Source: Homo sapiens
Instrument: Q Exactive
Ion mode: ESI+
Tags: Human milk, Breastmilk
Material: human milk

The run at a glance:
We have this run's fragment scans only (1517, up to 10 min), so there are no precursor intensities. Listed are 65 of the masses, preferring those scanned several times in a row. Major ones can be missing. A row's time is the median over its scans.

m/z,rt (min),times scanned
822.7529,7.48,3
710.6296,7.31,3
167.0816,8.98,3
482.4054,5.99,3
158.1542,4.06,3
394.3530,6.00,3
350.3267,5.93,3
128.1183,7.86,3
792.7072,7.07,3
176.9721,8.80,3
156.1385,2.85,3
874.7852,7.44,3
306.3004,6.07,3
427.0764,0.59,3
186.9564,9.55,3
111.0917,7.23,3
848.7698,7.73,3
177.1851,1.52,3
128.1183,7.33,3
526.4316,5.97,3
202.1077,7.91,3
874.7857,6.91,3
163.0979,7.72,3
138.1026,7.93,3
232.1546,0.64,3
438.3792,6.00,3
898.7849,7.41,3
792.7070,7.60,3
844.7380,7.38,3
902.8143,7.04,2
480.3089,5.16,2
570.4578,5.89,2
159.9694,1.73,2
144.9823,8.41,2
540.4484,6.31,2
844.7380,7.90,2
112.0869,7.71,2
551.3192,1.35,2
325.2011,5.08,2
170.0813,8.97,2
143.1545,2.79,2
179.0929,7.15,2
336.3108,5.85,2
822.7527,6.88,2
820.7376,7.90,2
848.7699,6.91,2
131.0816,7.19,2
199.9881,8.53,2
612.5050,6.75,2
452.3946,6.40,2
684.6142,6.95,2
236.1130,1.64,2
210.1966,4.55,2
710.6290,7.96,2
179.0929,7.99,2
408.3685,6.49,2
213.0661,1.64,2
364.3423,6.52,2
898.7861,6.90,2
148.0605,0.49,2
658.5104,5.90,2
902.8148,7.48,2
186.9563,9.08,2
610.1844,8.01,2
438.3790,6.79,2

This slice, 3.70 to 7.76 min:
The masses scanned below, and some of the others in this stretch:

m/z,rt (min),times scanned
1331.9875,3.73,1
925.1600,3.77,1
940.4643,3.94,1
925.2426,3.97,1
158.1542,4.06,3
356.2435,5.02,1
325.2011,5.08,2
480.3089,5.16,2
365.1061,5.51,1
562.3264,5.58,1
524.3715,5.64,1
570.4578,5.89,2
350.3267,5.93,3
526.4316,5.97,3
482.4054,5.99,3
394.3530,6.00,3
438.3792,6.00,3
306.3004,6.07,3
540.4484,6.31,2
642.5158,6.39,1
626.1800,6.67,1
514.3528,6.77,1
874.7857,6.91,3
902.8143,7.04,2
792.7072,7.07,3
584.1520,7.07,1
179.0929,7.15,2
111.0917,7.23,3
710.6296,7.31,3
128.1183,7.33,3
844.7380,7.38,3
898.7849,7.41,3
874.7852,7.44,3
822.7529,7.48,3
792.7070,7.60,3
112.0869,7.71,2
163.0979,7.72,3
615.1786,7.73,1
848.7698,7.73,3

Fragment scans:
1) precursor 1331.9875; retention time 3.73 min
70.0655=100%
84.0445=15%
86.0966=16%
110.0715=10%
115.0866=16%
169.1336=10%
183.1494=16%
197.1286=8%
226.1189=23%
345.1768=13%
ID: Low-mass fragments fit 169.1336 C9H17N2O+, 115.0866 C5H11N2O+, 110.0715 C5H8N3+, 86.0966 C5H12N+, 84.0445 C4H6NO+, 70.0655 C4H8N+. Commonly read as 86.0966 (leucine or isoleucine immonium), 84.0445 (glutamate or glutamine fragment), 70.0655 (proline immonium), though other structures fit. Formula: undetermined. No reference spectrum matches.

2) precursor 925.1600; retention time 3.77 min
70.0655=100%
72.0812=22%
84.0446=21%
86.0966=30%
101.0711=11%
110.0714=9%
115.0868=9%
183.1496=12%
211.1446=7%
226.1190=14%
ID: Low-mass fragments fit 115.0868 C5H11N2O+, 110.0714 C5H8N3+, 101.0711 C4H9N2O+, 86.0966 C5H12N+, 84.0446 C4H6NO+, 72.0812 C4H10N+, 70.0655 C4H8N+. Commonly read as 86.0966 (leucine or isoleucine immonium), 84.0446 (glutamate or glutamine fragment), 70.0655 (proline immonium), though other structures fit. Formula: undetermined. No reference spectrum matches.

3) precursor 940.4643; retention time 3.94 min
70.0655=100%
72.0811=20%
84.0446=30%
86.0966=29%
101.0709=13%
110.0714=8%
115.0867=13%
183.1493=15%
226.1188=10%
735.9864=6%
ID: Low-mass fragments fit 115.0867 C5H11N2O+, 110.0714 C5H8N3+, 101.0709 C4H9N2O+, 86.0966 C5H12N+, 84.0446 C4H6NO+, 72.0811 C4H10N+, 70.0655 C4H8N+. Commonly read as 86.0966 (leucine or isoleucine immonium), 84.0446 (glutamate or glutamine fragment), 70.0655 (proline immonium), though other structures fit. Formula: undetermined. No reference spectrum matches.

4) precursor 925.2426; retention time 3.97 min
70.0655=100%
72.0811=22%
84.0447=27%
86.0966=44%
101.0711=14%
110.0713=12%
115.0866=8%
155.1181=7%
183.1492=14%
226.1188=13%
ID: Low-mass fragments fit 155.1181 C8H15N2O+, 115.0866 C5H11N2O+, 110.0713 C5H8N3+, 101.0711 C4H9N2O+, 86.0966 C5H12N+, 84.0447 C4H6NO+, 72.0811 C4H10N+, 70.0655 C4H8N+. Commonly read as 86.0966 (leucine or isoleucine immonium), 84.0447 (glutamate or glutamine fragment), 70.0655 (proline immonium), though other structures fit. Formula: undetermined. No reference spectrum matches.

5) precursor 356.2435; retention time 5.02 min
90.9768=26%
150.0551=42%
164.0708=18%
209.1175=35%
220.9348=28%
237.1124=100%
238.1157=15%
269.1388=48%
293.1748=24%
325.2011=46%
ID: Ion formula probably C19H34NO5+.
Peak formulas, by exact mass: 150.0551 C8H8NO2+; 164.0708 C9H10NO2+; 209.1175 C12H17O3+; 269.1388 C14H21O5+ loss of C5H13N; 293.1748 C17H25O4+; 325.2011 C18H29O5+ loss of CH5N

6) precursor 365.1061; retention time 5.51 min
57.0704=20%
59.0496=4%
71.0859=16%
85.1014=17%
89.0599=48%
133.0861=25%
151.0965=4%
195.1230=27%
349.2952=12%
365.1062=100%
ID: Ion C12H22NaO11+, likely [M+Na]+ of C12H22O11; structure open. Class: Organooxygen compounds. This scan alone may not settle the call.
Peak formulas, by exact mass: 57.0704 C4H9+; 59.0496 C3H7O+; 71.0859 C5H11+; 85.1014 C6H13+; 89.0599 C4H9O2+; 133.0861 C6H13O3+; 151.0965 C6H15O4+; 195.1230 C8H19O5+; 365.1062 C12H22NaO11+ (precursor)

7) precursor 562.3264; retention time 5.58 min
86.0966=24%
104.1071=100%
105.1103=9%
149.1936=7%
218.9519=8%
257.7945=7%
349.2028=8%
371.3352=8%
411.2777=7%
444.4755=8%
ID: Low-mass fragments fit 104.1071 C5H14NO+, 86.0966 C5H12N+. Commonly read as 104.1071 (choline), 86.0966 (leucine or isoleucine immonium), though other structures fit. Formula: undetermined. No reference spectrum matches.

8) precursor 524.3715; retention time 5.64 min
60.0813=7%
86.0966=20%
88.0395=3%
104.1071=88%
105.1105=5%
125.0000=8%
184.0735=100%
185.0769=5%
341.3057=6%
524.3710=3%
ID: Lipid: LPC 18:0 (C26H54NO7P, [M+H]+).
Peak formulas, by exact mass: 60.0813 C3H10N+; 86.0966 C5H12N+; 104.1071 C5H14NO+; 125.0000 C2H6O4P+; 184.0735 C5H15NO4P+; 341.3057 C21H41O3+; 524.3710 C26H55NO7P+ (precursor)

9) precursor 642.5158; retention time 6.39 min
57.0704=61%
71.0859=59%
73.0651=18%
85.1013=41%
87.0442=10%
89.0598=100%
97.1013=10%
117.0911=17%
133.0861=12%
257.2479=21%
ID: Ion C33H72NO10+, likely [M+NH4]+ of C33H68O10; structure open. Class: Organooxygen compounds.
Peak formulas, by exact mass: 57.0704 C4H9+; 71.0859 C5H11+; 73.0651 C4H9O+; 85.1013 C6H13+; 87.0442 C4H7O2+; 89.0598 C4H9O2+; 97.1013 C7H13+; 117.0911 C6H13O2+; 133.0861 C6H13O3+; 257.2479 C16H33O2+
Ranked candidates for C33H68O10 [M+NH4]+: CCCCCCCCCCCCOCC(C)OCC(C)OCC(C)OCCOCCOCCOCCOCCOCCO: 15%; CCCCCCCCCCCCCOCC(C)OCC(C)OCCOCCOCCOCCOCCOCCOCCO: 6%; not listed: 79%

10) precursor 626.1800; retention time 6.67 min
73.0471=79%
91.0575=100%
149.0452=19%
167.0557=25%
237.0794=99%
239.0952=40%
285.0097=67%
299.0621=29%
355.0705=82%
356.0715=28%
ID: Likely siloxane background ion.

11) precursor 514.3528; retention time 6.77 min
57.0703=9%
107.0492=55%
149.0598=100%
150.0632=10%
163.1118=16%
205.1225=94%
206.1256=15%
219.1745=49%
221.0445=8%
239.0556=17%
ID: Ion C31H48NO5+, likely [M+NH4]+ of C31H44O5; structure open. This scan alone may not settle the call.
Peak formulas, by exact mass: 57.0703 C4H9+; 107.0492 C7H7O+; 149.0598 C9H9O2+; 163.1118 C11H15O+; 205.1225 C13H17O2+; 219.1745 C15H23O+; 221.0445 C11H9O5+
Ranked candidates for C31H44O5 [M+NH4]+: Cc1cc(CCC(=O)O)cc(C(C)(C)C)c1OC(=O)CCc1cc(C(C)(C)C)c(O)c(C(C)(C)C)c1: 12%; not listed: 88%

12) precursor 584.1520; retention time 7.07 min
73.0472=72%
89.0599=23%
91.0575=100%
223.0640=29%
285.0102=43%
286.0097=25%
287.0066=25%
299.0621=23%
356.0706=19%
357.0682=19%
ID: Low-mass fragments fit 89.0599 C4H9O2+. Commonly read as 89.0599 (polyethylene glycol unit), though other structures fit. Formula: undetermined. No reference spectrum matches.

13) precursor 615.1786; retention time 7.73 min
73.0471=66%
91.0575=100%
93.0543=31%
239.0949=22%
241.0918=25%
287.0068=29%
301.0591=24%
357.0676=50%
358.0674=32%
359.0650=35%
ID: Low-mass fragments fit 93.0543 C3H9O3+. Formula: undetermined. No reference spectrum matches.

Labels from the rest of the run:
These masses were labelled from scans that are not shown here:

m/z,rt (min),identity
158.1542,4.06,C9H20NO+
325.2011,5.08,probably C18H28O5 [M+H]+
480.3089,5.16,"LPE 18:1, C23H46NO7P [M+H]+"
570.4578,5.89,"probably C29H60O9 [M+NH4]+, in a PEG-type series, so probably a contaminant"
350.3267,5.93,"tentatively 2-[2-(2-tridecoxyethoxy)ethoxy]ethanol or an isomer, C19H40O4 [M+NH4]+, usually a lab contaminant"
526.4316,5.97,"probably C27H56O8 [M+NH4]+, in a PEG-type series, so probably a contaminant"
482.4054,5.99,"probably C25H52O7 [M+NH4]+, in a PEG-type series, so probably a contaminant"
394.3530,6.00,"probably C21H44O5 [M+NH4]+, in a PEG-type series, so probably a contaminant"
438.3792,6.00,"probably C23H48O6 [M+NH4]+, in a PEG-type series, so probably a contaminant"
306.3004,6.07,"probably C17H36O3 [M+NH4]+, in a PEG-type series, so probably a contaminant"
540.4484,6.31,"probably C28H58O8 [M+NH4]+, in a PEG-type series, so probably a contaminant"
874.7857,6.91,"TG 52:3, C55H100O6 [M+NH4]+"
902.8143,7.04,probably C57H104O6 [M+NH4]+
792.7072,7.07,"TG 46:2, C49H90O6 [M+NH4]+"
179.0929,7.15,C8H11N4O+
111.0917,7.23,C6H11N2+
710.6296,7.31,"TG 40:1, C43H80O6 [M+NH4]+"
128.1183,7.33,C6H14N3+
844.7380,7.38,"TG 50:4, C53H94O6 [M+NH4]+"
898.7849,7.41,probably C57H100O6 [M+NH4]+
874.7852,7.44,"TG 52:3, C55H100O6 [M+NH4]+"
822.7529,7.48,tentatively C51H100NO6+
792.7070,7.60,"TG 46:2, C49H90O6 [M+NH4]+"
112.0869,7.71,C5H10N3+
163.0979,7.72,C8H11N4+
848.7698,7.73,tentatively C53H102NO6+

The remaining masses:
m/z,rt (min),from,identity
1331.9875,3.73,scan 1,unknown
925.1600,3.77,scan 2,unknown
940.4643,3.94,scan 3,unknown
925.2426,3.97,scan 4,unknown
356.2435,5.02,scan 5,tentatively C19H34NO5+
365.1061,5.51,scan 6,probably C12H22O11 [M+Na]+
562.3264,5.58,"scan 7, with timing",probably [M+K]+ of the molecule that gives 524.3715 (LPC 18:0)
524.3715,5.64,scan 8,"LPC 18:0, C26H54NO7P [M+H]+"
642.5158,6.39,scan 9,"probably C33H68O10 [M+NH4]+, in a PEG-type series, so probably a contaminant"
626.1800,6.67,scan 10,probably a siloxane background ion
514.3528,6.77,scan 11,probably C31H44O5 [M+NH4]+
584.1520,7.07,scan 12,unknown
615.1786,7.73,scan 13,unknown

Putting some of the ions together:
- At 5.64 min, 2 masses probably come from one molecule, LPC 18:0 (C26H54NO7P): 524.3715 [M+H]+ and 562.3264 [M+K]+.